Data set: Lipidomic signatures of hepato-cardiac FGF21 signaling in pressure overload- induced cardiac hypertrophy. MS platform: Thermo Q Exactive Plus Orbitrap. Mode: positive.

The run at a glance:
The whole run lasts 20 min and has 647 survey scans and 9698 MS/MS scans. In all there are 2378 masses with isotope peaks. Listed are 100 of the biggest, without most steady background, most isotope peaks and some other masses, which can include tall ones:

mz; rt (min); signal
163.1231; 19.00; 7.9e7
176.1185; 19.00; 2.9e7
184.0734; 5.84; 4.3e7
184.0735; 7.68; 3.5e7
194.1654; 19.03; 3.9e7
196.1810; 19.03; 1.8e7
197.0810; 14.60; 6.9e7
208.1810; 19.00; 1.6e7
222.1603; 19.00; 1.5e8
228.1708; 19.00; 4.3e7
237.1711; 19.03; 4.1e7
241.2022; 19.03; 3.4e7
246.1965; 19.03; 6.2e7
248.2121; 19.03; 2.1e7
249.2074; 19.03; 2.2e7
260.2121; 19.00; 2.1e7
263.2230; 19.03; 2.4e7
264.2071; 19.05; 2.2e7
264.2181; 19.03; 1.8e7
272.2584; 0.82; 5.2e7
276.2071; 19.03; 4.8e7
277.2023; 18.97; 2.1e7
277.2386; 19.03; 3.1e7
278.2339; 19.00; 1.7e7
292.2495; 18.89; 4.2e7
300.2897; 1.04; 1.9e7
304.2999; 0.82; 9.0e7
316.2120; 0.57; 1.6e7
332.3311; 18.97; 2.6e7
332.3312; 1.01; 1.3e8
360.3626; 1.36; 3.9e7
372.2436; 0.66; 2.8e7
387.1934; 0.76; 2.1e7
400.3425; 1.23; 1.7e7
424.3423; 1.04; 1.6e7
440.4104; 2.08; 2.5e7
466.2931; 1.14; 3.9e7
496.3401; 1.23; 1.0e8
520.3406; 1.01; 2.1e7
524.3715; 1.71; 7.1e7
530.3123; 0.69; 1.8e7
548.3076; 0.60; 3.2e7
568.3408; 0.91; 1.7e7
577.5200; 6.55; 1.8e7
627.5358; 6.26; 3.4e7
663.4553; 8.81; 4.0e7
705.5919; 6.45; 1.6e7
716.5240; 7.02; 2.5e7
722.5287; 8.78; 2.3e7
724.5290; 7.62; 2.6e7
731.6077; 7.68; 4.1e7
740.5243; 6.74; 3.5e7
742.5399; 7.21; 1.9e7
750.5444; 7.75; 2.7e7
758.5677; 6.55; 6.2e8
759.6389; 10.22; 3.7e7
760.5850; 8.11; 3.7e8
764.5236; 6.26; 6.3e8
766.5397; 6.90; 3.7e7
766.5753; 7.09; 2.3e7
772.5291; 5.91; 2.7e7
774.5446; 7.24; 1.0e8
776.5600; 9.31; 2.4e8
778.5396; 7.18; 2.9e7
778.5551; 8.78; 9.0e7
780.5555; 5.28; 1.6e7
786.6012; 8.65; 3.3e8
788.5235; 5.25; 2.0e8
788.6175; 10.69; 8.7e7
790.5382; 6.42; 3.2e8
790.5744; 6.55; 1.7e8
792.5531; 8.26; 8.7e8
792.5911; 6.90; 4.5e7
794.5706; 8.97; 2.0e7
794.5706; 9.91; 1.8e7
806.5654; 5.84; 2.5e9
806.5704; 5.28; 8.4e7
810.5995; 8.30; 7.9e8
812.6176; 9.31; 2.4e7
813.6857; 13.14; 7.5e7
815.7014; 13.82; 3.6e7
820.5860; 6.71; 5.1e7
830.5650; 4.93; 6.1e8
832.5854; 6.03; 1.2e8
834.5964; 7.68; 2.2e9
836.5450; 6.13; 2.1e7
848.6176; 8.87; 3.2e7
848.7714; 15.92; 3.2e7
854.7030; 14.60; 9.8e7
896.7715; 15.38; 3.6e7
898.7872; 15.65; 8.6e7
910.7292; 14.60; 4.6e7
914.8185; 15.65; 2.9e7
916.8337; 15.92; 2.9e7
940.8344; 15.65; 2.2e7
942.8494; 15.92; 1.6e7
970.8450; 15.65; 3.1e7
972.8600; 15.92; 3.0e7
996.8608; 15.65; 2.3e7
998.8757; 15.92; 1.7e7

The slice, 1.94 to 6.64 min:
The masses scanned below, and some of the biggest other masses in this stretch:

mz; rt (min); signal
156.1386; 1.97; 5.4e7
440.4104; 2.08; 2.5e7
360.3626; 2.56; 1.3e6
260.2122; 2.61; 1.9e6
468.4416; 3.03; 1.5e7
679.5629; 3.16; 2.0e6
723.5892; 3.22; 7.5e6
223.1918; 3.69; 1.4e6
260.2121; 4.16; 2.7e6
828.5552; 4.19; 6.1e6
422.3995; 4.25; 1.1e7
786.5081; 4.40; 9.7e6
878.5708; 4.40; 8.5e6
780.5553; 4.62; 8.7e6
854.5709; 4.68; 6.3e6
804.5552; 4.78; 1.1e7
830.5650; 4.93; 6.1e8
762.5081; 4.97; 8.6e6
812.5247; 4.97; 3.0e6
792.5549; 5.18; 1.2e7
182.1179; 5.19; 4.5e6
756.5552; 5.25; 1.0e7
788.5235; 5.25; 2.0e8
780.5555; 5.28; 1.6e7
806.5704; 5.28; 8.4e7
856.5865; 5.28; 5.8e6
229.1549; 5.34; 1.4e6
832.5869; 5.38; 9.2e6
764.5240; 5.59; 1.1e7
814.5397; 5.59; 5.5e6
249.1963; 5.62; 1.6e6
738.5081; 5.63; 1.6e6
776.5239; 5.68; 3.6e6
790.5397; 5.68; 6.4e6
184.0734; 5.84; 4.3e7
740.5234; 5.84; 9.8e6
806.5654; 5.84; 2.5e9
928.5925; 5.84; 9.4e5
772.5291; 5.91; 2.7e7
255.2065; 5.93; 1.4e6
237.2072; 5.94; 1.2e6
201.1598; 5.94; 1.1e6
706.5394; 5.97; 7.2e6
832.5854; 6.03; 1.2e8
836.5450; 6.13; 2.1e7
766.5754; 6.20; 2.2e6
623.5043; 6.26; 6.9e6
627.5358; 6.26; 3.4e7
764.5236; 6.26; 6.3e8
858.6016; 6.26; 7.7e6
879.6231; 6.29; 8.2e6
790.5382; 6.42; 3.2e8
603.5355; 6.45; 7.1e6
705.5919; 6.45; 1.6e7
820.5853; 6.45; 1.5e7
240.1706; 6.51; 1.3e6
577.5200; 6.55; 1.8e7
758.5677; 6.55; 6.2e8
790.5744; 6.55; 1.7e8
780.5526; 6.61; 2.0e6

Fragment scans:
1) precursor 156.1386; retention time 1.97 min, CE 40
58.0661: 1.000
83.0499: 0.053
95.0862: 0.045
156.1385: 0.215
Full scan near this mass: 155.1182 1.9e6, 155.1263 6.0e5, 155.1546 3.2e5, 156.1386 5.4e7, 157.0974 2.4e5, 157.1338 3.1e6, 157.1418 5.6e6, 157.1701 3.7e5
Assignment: Likely Triacetonamine, CC1(C)CC(=O)CC(C)(C)N1 (C9H17NO, [M+H]+). Confidence 0.85. Likely class: Piperidines.
Chance of each structure for C9H17NO [M+H]+: Triacetonamine, CC1(C)CC(=O)CC(C)(C)N1 0.85 | none of these 0.15
Annotated peaks: m/z 58.0661 C3H8N+ | m/z 83.0499 C5H7O+ | m/z 95.0862 C7H11+ | m/z 156.1385 C9H18NO+ precursor

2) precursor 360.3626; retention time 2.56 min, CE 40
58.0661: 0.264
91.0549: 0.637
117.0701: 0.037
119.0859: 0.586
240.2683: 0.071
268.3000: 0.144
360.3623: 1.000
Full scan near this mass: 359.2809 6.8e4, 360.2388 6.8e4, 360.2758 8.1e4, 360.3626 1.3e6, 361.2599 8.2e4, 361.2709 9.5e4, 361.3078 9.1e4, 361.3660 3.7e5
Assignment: Fragments with one fitting formula: 119.0859 C9H11+, 117.0701 C9H9+, 91.0549 C7H7+. Commonly read as 91.0549 (benzyl or tropylium), though other structures fit. Formula: undetermined. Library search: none.

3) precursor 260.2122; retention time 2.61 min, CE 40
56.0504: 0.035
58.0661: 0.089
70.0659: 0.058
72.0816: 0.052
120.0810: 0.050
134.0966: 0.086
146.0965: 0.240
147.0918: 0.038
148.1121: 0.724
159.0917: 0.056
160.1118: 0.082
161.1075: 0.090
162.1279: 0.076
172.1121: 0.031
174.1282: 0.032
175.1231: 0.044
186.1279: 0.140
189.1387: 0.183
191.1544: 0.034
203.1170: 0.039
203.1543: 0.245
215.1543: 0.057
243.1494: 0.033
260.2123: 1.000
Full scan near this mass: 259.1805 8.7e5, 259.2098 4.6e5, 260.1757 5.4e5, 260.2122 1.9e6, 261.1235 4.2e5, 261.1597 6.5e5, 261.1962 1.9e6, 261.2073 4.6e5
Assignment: Tentative composition C16H26N3+. This ion alone may not settle the call. Confidence 0.84.
Annotated peaks: m/z 56.0504 C3H6N+ | m/z 58.0661 C3H8N+ | m/z 70.0659 C4H8N+ | m/z 72.0816 C4H10N+ | m/z 146.0965 C10H12N+ | m/z 147.0918 C9H11N2+ | m/z 148.1121 C10H14N+ | m/z 159.0917 C10H11N2+ | m/z 161.1075 C10H13N2+ | m/z 162.1279 C11H16N+ | m/z 172.1121 C12H14N+ | m/z 174.1282 C12H16N+ | m/z 175.1231 C11H15N2+ | m/z 186.1279 C13H16N+ | m/z 189.1387 C12H17N2+ | m/z 191.1544 C12H19N2+ | m/z 260.2123 C16H26N3+ precursor

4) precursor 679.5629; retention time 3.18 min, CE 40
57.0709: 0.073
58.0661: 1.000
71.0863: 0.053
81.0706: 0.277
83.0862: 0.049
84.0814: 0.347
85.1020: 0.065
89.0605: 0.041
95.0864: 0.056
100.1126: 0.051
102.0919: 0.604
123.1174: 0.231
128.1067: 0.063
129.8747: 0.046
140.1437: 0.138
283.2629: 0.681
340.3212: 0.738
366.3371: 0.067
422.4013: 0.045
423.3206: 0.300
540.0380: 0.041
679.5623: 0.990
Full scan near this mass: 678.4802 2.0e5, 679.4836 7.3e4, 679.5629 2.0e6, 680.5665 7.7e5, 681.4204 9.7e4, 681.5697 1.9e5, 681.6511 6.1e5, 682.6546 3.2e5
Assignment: Tentative composition C40H75N2O6+. Confidence 0.73.
Annotated peaks: m/z 57.0709 C4H9+ | m/z 58.0661 C3H8N+ | m/z 71.0863 C5H11+ | m/z 81.0706 C6H9+ | m/z 83.0862 C6H11+ | m/z 84.0814 C5H10N+ | m/z 85.1020 C6H13+ | m/z 95.0864 C7H11+ | m/z 100.1126 C6H14N+ | m/z 102.0919 C5H12NO+ | m/z 123.1174 C9H15+ | m/z 140.1437 C9H18N+ | m/z 422.4013 C27H52NO2+ | m/z 679.5623 C40H75N2O6+ precursor

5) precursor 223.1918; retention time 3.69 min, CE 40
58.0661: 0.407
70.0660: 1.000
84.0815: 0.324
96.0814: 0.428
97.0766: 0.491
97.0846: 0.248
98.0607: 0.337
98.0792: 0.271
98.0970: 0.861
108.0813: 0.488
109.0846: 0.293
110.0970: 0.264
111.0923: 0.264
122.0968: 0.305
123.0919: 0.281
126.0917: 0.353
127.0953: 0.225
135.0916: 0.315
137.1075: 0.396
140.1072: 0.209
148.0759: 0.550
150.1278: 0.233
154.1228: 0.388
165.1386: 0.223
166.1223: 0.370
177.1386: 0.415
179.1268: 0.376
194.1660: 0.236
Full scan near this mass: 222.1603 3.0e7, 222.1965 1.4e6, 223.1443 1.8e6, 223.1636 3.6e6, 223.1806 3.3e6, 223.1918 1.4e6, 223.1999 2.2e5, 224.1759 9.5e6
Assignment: Tentative composition C12H23N4+. This ion alone may not settle the call. Confidence 0.85. The spectrum may be mixed.
Annotated peaks: m/z 58.0661 C3H8N+ | m/z 70.0660 C4H8N+ | m/z 84.0815 C5H10N+ | m/z 96.0814 C6H10N+ | m/z 97.0766 C5H9N2+ | m/z 98.0970 C6H12N+ | m/z 108.0813 C7H10N+ | m/z 110.0970 C7H12N+ | m/z 111.0923 C6H11N2+ | m/z 123.0919 C7H11N2+ | m/z 137.1075 C8H13N2+ | m/z 150.1278 C10H16N+ | m/z 165.1386 C10H17N2+ | m/z 166.1223 C8H14N4+• | m/z 194.1660 C11H20N3+

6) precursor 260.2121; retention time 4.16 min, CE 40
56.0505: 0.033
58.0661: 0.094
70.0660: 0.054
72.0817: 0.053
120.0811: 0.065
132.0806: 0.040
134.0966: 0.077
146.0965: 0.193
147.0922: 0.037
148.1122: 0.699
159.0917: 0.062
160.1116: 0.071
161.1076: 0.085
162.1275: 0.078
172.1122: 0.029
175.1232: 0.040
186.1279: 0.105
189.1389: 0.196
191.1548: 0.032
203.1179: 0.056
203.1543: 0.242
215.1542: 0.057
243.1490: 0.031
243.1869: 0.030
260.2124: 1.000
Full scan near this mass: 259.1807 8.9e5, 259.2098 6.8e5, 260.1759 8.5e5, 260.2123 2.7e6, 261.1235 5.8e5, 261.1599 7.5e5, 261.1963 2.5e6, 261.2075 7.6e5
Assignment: Tentative composition C16H26N3+. This ion alone may not settle the call. Confidence 0.85.
Annotated peaks: m/z 56.0505 C3H6N+ | m/z 58.0661 C3H8N+ | m/z 70.0660 C4H8N+ | m/z 72.0817 C4H10N+ | m/z 132.0806 C9H10N+ | m/z 146.0965 C10H12N+ | m/z 147.0922 C9H11N2+ | m/z 148.1122 C10H14N+ | m/z 159.0917 C10H11N2+ | m/z 161.1076 C10H13N2+ | m/z 172.1122 C12H14N+ | m/z 175.1232 C11H15N2+ | m/z 186.1279 C13H16N+ | m/z 189.1389 C12H17N2+ | m/z 191.1548 C12H19N2+ | m/z 243.1869 C16H23N2+ | m/z 260.2124 C16H26N3+ precursor

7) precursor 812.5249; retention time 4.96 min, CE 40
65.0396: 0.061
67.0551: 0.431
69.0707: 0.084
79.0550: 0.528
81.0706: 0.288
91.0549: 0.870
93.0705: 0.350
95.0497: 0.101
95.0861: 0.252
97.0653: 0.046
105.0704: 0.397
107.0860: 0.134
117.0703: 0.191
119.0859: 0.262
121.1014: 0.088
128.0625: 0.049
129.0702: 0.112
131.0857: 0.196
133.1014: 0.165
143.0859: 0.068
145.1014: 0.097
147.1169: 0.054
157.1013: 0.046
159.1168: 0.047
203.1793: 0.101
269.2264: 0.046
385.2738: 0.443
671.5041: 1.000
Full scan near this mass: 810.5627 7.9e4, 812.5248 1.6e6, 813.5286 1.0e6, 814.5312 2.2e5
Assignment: Lipid: PE 42:10 (C47H74NO8P, [M+H]+).
Annotated peaks: m/z 65.0396 C5H5+ | m/z 67.0551 C5H7+ | m/z 69.0707 C5H9+ | m/z 79.0550 C6H7+ | m/z 81.0706 C6H9+ | m/z 91.0549 C7H7+ | m/z 93.0705 C7H9+ | m/z 95.0497 C6H7O+ | m/z 95.0861 C7H11+ | m/z 97.0653 C6H9O+ | m/z 105.0704 C8H9+ | m/z 107.0860 C8H11+ | m/z 117.0703 C9H9+ | m/z 119.0859 C9H11+ | m/z 121.1014 C9H13+ | m/z 129.0702 C10H9+ | m/z 131.0857 C10H11+ | m/z 133.1014 C10H13+ | m/z 143.0859 C11H11+ | m/z 145.1014 C11H13+ | m/z 147.1169 C11H15+ | m/z 157.1013 C12H13+ | m/z 159.1168 C12H15+ | m/z 385.2738 C18H42O6P+

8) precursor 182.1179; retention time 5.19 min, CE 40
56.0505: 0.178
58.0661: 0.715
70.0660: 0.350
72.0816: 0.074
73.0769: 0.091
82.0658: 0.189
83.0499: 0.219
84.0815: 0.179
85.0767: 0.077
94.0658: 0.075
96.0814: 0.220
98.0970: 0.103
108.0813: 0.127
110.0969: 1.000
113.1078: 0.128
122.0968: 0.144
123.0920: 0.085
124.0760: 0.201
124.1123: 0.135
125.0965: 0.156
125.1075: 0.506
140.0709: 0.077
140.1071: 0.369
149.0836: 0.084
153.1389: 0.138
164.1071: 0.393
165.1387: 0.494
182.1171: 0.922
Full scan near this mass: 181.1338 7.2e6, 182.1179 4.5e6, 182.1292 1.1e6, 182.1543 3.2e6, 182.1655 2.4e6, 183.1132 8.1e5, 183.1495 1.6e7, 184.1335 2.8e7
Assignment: Losses from the precursor: H2O to 164.1071, C2H2O to 140.1071. Fragments with one fitting formula: 125.1075 C7H13N2+, 125.0965 C8H13O+, 124.1123 C8H14N+, 124.0760 C7H10NO+, 123.0920 C7H11N2+, 113.1078 C6H13N2+, 110.0969 C7H12N+, 108.0813 C7H10N+, 98.0970 C6H12N+, 96.0814 C6H10N+, 94.0658 C6H8N+, 84.0815 C5H10N+, 83.0499 C5H7O+, 82.0658 C5H8N+, 73.0769 C3H9N2+, 72.0816 C4H10N+, 70.0660 C4H8N+. Commonly read as 84.0815 (lysine or pipecolate immonium), 70.0660 (proline immonium), though other structures fit. Formula: undetermined. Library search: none. The spectrum may be mixed.

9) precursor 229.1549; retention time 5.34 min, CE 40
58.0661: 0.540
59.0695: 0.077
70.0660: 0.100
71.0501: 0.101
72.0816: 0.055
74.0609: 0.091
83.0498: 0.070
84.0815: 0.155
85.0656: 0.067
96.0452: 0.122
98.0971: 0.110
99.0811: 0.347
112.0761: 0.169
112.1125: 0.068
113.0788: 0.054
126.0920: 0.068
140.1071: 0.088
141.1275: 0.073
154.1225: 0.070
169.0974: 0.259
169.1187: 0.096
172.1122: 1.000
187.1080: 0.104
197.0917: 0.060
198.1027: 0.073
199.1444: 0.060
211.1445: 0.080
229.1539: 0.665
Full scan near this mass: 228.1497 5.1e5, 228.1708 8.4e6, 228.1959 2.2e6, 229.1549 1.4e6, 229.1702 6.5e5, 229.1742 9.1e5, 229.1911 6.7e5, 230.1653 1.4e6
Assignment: Tentative composition C11H21N2O3+. This ion alone may not settle the call. Confidence 0.86. The spectrum may be mixed.
Annotated peaks: m/z 58.0661 C3H8N+ | m/z 70.0660 C4H8N+ | m/z 71.0501 C4H7O+ | m/z 72.0816 C4H10N+ | m/z 74.0609 C3H8NO+ | m/z 83.0498 C5H7O+ | m/z 84.0815 C5H10N+ | m/z 85.0656 C5H9O+ | m/z 96.0452 C5H6NO+ | m/z 98.0971 C6H12N+ | m/z 99.0811 C6H11O+ | m/z 112.0761 C6H10NO+ | m/z 112.1125 C7H14N+ | m/z 126.0920 C7H12NO+ | m/z 140.1071 C8H14NO+ | m/z 141.1275 C9H17O+ | m/z 169.0974 C8H13N2O2+ | m/z 187.1080 C8H15N2O3+ | m/z 199.1444 C10H19N2O2+ | m/z 211.1445 C11H19N2O2+ | m/z 229.1539 C11H21N2O3+ precursor

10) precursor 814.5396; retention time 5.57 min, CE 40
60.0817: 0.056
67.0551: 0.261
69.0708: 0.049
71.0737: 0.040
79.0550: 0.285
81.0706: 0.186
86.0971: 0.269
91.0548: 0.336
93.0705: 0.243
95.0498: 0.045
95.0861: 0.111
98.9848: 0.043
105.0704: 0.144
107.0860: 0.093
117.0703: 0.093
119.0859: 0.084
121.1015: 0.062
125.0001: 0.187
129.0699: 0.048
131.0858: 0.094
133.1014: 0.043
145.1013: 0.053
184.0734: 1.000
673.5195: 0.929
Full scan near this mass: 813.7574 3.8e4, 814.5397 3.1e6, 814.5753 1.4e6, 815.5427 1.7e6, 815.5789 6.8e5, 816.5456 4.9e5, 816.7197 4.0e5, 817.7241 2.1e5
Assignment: The ion is C47H77NO8P+. Confidence 0.98. Likely class: Glycerophospholipids.
Annotated peaks: m/z 60.0817 C3H10N+ | m/z 67.0551 C5H7+ | m/z 69.0708 C5H9+ | m/z 79.0550 C6H7+ | m/z 81.0706 C6H9+ | m/z 86.0971 C5H12N+ | m/z 91.0548 C7H7+ | m/z 93.0705 C7H9+ | m/z 95.0498 C6H7O+ | m/z 95.0861 C7H11+ | m/z 98.9848 H4O4P+ | m/z 105.0704 C8H9+ | m/z 107.0860 C8H11+ | m/z 117.0703 C9H9+ | m/z 119.0859 C9H11+ | m/z 121.1015 C9H13+ | m/z 125.0001 C2H6O4P+ | m/z 129.0699 C10H9+ | m/z 131.0858 C10H11+ | m/z 133.1014 C10H13+ | m/z 145.1013 C11H13+ | m/z 184.0734 C5H15NO4P+

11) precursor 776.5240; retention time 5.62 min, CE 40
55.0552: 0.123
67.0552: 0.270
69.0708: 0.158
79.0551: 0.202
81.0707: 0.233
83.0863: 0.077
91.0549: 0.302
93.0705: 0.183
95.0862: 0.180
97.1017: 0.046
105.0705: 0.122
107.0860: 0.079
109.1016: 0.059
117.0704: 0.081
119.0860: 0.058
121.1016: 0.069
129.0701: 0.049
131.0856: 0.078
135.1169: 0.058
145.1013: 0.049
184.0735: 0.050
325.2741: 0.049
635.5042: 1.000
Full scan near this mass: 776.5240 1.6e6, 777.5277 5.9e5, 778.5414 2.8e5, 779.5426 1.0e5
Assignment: Fragments are those of a phosphatidylethanolamine. Mass fits PE 39:7, C44H74NO8P, as [M+H]+.
Annotated peaks: m/z 55.0552 C4H7+ | m/z 67.0552 C5H7+ | m/z 69.0708 C5H9+ | m/z 79.0551 C6H7+ | m/z 81.0707 C6H9+ | m/z 83.0863 C6H11+ | m/z 91.0549 C7H7+ | m/z 93.0705 C7H9+ | m/z 95.0862 C7H11+ | m/z 97.1017 C7H13+ | m/z 105.0705 C8H9+ | m/z 107.0860 C8H11+ | m/z 109.1016 C8H13+ | m/z 117.0704 C9H9+ | m/z 119.0860 C9H11+ | m/z 121.1016 C9H13+ | m/z 129.0701 C10H9+ | m/z 131.0856 C10H11+ | m/z 135.1169 C10H15+ | m/z 145.1013 C11H13+

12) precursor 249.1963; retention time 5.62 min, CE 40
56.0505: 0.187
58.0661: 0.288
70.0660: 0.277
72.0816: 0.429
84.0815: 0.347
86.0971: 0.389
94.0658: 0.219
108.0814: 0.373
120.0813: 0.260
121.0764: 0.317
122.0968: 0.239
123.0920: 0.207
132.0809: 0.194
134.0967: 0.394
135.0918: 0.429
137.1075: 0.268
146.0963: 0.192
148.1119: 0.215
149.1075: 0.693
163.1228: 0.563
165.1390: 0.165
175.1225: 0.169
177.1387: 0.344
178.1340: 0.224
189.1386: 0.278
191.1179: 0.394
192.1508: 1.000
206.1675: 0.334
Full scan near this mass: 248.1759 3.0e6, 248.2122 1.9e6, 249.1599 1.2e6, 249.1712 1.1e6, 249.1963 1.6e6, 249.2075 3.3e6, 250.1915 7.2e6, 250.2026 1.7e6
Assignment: Fragments with one fitting formula: 165.1390 C10H17N2+, 132.0809 C9H10N+, 123.0920 C7H11N2+, 121.0764 C7H9N2+, 108.0814 C7H10N+, 94.0658 C6H8N+, 86.0971 C5H12N+, 84.0815 C5H10N+, 72.0816 C4H10N+, 70.0660 C4H8N+. Commonly read as 86.0971 (leucine or isoleucine immonium), 84.0815 (lysine or pipecolate immonium), 70.0660 (proline immonium), though other structures fit. Formula: undetermined. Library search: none. The spectrum may be mixed.

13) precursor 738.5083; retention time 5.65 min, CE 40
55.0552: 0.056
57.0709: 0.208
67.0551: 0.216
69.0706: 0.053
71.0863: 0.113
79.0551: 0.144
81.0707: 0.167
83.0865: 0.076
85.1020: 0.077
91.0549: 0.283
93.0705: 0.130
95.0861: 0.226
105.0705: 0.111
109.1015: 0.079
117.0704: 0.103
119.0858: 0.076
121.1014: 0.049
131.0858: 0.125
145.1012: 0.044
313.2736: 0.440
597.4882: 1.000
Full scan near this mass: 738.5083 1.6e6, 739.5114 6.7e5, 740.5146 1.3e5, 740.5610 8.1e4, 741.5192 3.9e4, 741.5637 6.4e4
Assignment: PE 36:5, C41H72NO8P, [M+H]+; phosphatidylethanolamine by its class-specific fragments.
Annotated peaks: m/z 55.0552 C4H7+ | m/z 57.0709 C4H9+ | m/z 67.0551 C5H7+ | m/z 69.0706 C5H9+ | m/z 71.0863 C5H11+ | m/z 79.0551 C6H7+ | m/z 81.0707 C6H9+ | m/z 83.0865 C6H11+ | m/z 85.1020 C6H13+ | m/z 91.0549 C7H7+ | m/z 93.0705 C7H9+ | m/z 95.0861 C7H11+ | m/z 105.0705 C8H9+ | m/z 109.1015 C8H13+ | m/z 117.0704 C9H9+ | m/z 119.0858 C9H11+ | m/z 121.1014 C9H13+ | m/z 131.0858 C10H11+ | m/z 145.1012 C11H13+

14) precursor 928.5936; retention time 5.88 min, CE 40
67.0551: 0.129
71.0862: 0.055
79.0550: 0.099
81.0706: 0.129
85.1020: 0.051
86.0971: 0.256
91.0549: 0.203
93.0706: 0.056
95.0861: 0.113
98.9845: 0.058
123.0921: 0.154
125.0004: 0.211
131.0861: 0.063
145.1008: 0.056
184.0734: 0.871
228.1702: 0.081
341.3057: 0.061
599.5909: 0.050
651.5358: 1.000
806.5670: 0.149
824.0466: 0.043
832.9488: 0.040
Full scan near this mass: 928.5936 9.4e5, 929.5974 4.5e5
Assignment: The ion is C49H87NO13P+. This ion alone may not settle the call. Confidence 0.92.
Annotated peaks: m/z 67.0551 C5H7+ | m/z 71.0862 C5H11+ | m/z 79.0550 C6H7+ | m/z 81.0706 C6H9+ | m/z 85.1020 C6H13+ | m/z 91.0549 C7H7+ | m/z 93.0706 C7H9+ | m/z 95.0861 C7H11+ | m/z 98.9845 H4O4P+ | m/z 125.0004 C2H6O4P+ | m/z 131.0861 C10H11+ | m/z 184.0734 C5H15NO4P+ | m/z 341.3057 C21H41O3+ | m/z 651.5358 C36H76O7P+

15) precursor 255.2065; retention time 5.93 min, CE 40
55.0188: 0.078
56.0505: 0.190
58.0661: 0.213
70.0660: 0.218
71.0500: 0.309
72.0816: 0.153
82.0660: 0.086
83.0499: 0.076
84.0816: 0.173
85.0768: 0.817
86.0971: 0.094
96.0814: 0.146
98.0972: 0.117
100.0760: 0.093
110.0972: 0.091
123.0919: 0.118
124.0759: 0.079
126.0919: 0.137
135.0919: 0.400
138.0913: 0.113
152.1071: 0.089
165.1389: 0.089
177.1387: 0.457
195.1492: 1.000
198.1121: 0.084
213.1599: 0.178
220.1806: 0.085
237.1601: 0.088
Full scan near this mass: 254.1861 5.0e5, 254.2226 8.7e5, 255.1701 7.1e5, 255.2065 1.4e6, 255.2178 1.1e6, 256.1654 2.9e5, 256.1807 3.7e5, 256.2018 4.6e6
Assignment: Fragments with one fitting formula: 126.0919 C7H12NO+, 124.0759 C7H10NO+, 123.0919 C7H11N2+, 110.0972 C7H12N+, 100.0760 C5H10NO+, 98.0972 C6H12N+, 96.0814 C6H10N+, 86.0971 C5H12N+, 85.0768 C4H9N2+, 84.0816 C5H10N+, 83.0499 C5H7O+, 82.0660 C5H8N+, 72.0816 C4H10N+, 71.0500 C4H7O+, 70.0660 C4H8N+. Commonly read as 84.0816 (lysine or pipecolate immonium), 70.0660 (proline immonium), though other structures fit. Formula: undetermined. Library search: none. The spectrum may be mixed.

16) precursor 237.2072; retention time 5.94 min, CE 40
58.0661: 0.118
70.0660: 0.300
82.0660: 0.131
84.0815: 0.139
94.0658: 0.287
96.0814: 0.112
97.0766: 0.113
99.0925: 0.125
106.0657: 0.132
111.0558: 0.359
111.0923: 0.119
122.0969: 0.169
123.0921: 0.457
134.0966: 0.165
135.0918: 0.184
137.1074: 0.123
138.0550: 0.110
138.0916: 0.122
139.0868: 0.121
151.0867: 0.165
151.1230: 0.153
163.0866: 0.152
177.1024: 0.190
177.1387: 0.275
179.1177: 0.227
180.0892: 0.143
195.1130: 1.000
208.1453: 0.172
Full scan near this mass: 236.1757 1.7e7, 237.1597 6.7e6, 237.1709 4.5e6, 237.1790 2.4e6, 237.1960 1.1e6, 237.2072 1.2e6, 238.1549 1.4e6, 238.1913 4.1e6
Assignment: Tentative composition C13H25N4+. This ion alone may not settle the call. Confidence 0.53. The spectrum may be mixed.
Annotated peaks: m/z 58.0661 C3H8N+ | m/z 70.0660 C4H8N+ | m/z 82.0660 C5H8N+ | m/z 84.0815 C5H10N+ | m/z 94.0658 C6H8N+ | m/z 96.0814 C6H10N+ | m/z 97.0766 C5H9N2+ | m/z 99.0925 C5H11N2+ | m/z 106.0657 C7H8N+ | m/z 111.0923 C6H11N2+ | m/z 123.0921 C7H11N2+ | m/z 137.1074 C8H13N2+ | m/z 138.0916 C6H10N4+• | m/z 151.1230 C9H15N2+ | m/z 177.1387 C11H17N2+

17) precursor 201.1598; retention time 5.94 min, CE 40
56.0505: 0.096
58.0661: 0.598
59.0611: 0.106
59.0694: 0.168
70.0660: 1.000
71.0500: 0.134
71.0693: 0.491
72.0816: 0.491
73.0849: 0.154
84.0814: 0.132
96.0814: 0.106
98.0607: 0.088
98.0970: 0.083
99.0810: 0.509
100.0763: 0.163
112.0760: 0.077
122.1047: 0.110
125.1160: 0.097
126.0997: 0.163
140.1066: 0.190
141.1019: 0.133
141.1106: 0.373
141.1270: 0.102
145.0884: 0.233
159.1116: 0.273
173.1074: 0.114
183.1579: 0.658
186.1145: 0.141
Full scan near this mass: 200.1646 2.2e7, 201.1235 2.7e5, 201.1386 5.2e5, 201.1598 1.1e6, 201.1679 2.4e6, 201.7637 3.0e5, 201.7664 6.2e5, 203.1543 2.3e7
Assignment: Fragments with one fitting formula: 112.0760 C6H10NO+, 100.0763 C5H10NO+, 99.0810 C6H11O+, 98.0970 C6H12N+, 98.0607 C5H8NO+, 96.0814 C6H10N+, 84.0814 C5H10N+, 72.0816 C4H10N+, 71.0500 C4H7O+, 70.0660 C4H8N+, 59.0611 C2H7N2+. Commonly read as 70.0660 (proline immonium), though other structures fit. Formula: undetermined. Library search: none. The spectrum may be mixed.

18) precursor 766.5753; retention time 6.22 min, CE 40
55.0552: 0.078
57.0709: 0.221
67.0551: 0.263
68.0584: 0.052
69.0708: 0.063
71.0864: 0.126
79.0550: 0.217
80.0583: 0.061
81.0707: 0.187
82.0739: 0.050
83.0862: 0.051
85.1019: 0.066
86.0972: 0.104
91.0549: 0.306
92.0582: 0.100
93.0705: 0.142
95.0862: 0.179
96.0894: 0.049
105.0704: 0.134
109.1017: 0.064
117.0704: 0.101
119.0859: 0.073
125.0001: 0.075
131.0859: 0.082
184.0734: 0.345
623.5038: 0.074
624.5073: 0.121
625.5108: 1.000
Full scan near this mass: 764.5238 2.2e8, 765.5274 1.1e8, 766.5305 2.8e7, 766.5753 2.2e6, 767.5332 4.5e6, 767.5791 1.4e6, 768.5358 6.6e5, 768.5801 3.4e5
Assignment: Tentative composition C44H81NO7P+. Confidence 0.55. The spectrum may be mixed.
Annotated peaks: m/z 55.0552 C4H7+ | m/z 57.0709 C4H9+ | m/z 67.0551 C5H7+ | m/z 69.0708 C5H9+ | m/z 71.0864 C5H11+ | m/z 79.0550 C6H7+ | m/z 81.0707 C6H9+ | m/z 83.0862 C6H11+ | m/z 85.1019 C6H13+ | m/z 86.0972 C5H12N+ | m/z 91.0549 C7H7+ | m/z 93.0705 C7H9+ | m/z 95.0862 C7H11+ | m/z 105.0704 C8H9+ | m/z 109.1017 C8H13+ | m/z 117.0704 C9H9+ | m/z 119.0859 C9H11+ | m/z 125.0001 C2H6O4P+ | m/z 131.0859 C10H11+ | m/z 184.0734 C5H15NO4P+ | m/z 623.5038 C34H72O7P+ | m/z 625.5108 C40H67NO4+•

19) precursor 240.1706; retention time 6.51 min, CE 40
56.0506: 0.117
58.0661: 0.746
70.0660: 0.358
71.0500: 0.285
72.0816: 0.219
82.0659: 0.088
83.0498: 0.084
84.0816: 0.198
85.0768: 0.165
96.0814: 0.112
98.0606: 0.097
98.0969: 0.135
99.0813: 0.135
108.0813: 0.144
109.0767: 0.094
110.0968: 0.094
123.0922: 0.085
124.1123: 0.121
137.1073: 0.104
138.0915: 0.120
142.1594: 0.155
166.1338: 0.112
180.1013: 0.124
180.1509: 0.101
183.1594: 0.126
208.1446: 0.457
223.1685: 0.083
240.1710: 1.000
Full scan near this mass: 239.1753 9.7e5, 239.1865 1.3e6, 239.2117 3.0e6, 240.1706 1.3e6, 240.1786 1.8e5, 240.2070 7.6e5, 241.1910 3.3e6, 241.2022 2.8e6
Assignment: Tentative composition C12H22N3O2+. This ion alone may not settle the call. Confidence 0.61. The spectrum may be mixed.
Annotated peaks: m/z 56.0506 C3H6N+ | m/z 58.0661 C3H8N+ | m/z 70.0660 C4H8N+ | m/z 71.0500 C4H7O+ | m/z 72.0816 C4H10N+ | m/z 82.0659 C5H8N+ | m/z 83.0498 C5H7O+ | m/z 84.0816 C5H10N+ | m/z 85.0768 C4H9N2+ | m/z 96.0814 C6H10N+ | m/z 98.0606 C5H8NO+ | m/z 98.0969 C6H12N+ | m/z 99.0813 C6H11O+ | m/z 108.0813 C7H10N+ | m/z 109.0767 C6H9N2+ | m/z 110.0968 C7H12N+ | m/z 123.0922 C7H11N2+ | m/z 124.1123 C8H14N+ | m/z 137.1073 C8H13N2+ | m/z 138.0915 C8H12NO+ | m/z 142.1594 C9H20N+ | m/z 166.1338 C9H16N3+ | m/z 180.1509 C10H18N3+ | m/z 223.1685 C12H21N3O+• | m/z 240.1710 C12H22N3O2+ precursor

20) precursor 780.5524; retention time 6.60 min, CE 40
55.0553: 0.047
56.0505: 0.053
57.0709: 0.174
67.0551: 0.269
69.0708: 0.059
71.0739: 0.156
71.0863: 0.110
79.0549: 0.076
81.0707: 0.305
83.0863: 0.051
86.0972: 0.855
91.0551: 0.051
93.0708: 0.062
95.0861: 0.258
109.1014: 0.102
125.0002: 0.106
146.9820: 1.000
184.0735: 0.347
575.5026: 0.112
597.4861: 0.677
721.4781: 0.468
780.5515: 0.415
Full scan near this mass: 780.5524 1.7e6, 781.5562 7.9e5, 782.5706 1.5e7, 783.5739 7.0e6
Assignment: Ion C42H80NNaO8P+, likely [M+Na]+ of C42H80NO8P; structure open. Confidence 0.90. Likely class: Glycerophospholipids.
Annotated peaks: m/z 55.0553 C4H7+ | m/z 56.0505 C3H6N+ | m/z 57.0709 C4H9+ | m/z 67.0551 C5H7+ | m/z 69.0708 C5H9+ | m/z 71.0863 C5H11+ | m/z 79.0549 C6H7+ | m/z 81.0707 C6H9+ | m/z 83.0863 C6H11+ | m/z 86.0972 C5H12N+ | m/z 91.0551 C7H7+ | m/z 93.0708 C7H9+ | m/z 95.0861 C7H11+ | m/z 109.1014 C8H13+ | m/z 146.9820 C2H5NaO4P+ | m/z 575.5026 C35H68NaO4+ | m/z 780.5515 C42H80NNaO8P+ precursor

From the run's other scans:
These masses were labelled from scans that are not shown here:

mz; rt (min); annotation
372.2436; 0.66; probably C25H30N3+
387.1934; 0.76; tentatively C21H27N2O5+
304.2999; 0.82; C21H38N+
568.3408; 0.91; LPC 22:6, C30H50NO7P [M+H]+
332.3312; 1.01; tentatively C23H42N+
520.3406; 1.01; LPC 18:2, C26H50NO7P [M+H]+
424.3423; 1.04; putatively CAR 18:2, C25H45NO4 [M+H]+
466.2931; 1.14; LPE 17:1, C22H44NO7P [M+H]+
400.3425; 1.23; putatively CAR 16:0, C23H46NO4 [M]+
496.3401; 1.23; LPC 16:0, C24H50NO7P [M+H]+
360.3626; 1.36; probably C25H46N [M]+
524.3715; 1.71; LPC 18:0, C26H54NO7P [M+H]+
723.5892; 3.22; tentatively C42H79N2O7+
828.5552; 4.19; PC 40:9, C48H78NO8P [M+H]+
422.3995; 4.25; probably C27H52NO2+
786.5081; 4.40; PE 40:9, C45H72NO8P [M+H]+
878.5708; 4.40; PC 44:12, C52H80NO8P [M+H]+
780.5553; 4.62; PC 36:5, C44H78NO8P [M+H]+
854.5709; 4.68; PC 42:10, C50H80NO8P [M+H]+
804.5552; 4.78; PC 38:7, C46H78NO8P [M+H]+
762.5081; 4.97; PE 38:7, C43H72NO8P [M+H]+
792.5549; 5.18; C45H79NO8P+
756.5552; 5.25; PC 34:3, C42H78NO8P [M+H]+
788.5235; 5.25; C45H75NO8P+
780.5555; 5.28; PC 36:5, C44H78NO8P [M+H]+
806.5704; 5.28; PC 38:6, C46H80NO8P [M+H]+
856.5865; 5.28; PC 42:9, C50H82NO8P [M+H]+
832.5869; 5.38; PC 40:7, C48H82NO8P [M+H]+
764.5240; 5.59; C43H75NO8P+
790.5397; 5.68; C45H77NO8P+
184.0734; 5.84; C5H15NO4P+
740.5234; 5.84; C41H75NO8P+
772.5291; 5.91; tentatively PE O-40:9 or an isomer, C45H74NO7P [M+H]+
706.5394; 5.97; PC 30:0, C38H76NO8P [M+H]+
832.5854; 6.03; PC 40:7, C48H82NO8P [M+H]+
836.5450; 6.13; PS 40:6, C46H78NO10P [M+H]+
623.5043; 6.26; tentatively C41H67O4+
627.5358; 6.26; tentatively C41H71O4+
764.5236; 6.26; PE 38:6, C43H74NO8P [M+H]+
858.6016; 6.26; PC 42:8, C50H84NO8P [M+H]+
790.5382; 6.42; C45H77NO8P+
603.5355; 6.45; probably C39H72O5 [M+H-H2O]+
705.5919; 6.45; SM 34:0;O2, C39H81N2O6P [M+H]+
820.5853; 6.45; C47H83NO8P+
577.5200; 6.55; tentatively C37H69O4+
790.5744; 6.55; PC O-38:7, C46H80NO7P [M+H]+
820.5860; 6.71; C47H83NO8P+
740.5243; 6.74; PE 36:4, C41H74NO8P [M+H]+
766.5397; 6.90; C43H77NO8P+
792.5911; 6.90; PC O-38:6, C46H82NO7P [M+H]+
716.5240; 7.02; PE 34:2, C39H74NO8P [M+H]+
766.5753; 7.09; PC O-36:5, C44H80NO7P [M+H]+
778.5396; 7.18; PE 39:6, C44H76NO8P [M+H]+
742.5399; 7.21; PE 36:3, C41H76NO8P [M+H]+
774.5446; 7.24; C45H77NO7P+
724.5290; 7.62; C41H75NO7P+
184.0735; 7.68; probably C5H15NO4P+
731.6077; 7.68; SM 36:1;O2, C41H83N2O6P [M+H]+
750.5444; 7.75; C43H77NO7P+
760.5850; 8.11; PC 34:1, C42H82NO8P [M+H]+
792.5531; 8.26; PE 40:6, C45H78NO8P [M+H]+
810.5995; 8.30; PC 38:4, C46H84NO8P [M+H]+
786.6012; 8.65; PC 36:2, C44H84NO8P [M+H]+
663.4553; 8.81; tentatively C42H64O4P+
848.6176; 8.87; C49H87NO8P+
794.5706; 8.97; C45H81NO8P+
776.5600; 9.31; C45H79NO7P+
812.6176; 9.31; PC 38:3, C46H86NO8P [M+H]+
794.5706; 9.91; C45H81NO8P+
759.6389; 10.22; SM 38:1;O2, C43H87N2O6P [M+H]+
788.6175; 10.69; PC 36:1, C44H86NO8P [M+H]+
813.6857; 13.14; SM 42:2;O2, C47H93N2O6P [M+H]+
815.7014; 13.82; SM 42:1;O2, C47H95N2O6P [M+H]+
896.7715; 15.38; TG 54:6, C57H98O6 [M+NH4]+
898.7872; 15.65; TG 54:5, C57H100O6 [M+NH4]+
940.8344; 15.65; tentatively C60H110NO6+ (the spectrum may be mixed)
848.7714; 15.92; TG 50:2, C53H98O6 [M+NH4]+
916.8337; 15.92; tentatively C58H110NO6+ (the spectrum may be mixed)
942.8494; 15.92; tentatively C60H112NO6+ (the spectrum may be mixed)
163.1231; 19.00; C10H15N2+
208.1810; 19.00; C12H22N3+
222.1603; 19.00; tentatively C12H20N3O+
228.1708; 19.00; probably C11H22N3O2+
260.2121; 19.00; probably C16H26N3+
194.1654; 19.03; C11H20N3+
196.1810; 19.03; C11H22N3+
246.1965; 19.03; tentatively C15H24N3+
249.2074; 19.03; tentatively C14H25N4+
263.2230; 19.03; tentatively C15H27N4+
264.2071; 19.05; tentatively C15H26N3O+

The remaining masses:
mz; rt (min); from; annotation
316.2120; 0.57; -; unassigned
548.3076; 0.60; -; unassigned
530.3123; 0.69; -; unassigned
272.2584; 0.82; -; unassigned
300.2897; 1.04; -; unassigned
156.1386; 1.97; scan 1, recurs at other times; likely Triacetonamine, C9H17NO [M+H]+, usually a lab contaminant (perhaps background, or a peak's tail)
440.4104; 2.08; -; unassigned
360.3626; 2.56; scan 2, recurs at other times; unassigned (perhaps background, or a peak's tail)
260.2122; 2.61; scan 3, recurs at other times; tentatively C16H26N3+ (perhaps background, or a peak's tail)
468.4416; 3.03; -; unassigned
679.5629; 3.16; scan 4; tentatively C40H75N2O6+
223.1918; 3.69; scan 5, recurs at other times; tentatively C12H23N4+ (the spectrum may be mixed) (perhaps background, or a peak's tail)
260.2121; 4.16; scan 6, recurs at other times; tentatively C16H26N3+ (perhaps background, or a peak's tail)
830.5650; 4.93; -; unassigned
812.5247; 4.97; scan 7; PE 42:10, C47H74NO8P [M+H]+
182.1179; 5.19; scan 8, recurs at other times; unassigned (perhaps background, or a peak's tail)
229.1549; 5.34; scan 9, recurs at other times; tentatively C11H21N2O3+ (the spectrum may be mixed) (perhaps background, or a peak's tail)
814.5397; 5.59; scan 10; C47H77NO8P+
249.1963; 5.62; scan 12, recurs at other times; unassigned (perhaps background, or a peak's tail)
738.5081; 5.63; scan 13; PE 36:5, C41H72NO8P [M+H]+
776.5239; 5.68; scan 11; PE 39:7, C44H74NO8P [M+H]+
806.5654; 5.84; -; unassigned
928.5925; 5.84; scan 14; probably C49H87NO13P+
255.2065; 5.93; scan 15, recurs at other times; unassigned (perhaps background, or a peak's tail)
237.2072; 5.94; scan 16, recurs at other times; tentatively C13H25N4+ (the spectrum may be mixed) (perhaps background, or a peak's tail)
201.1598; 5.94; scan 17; unassigned
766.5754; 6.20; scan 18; tentatively C44H81NO7P+ (the spectrum may be mixed)
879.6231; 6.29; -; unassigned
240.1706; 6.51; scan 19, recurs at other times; tentatively C12H22N3O2+ (the spectrum may be mixed) (perhaps background, or a peak's tail)
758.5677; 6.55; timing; probably [M+H]+ of the molecule that gives 780.5526 (C42H80NO8P)
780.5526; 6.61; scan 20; probably C42H80NO8P [M+Na]+
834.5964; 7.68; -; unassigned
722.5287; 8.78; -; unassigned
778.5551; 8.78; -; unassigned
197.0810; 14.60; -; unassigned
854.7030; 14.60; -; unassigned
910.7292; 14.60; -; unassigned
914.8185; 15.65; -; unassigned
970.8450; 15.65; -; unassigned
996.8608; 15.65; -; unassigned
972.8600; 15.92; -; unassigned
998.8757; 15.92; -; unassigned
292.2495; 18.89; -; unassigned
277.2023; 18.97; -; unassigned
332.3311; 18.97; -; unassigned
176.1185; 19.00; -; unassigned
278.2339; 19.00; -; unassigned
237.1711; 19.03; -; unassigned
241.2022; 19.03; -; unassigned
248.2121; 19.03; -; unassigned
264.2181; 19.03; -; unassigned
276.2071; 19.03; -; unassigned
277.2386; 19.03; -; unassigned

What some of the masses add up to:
- At 6.61 min, 2 masses probably come from one molecule, C42H80NO8P: 780.5526 [M+Na]+ and 758.5677 [M+H]+.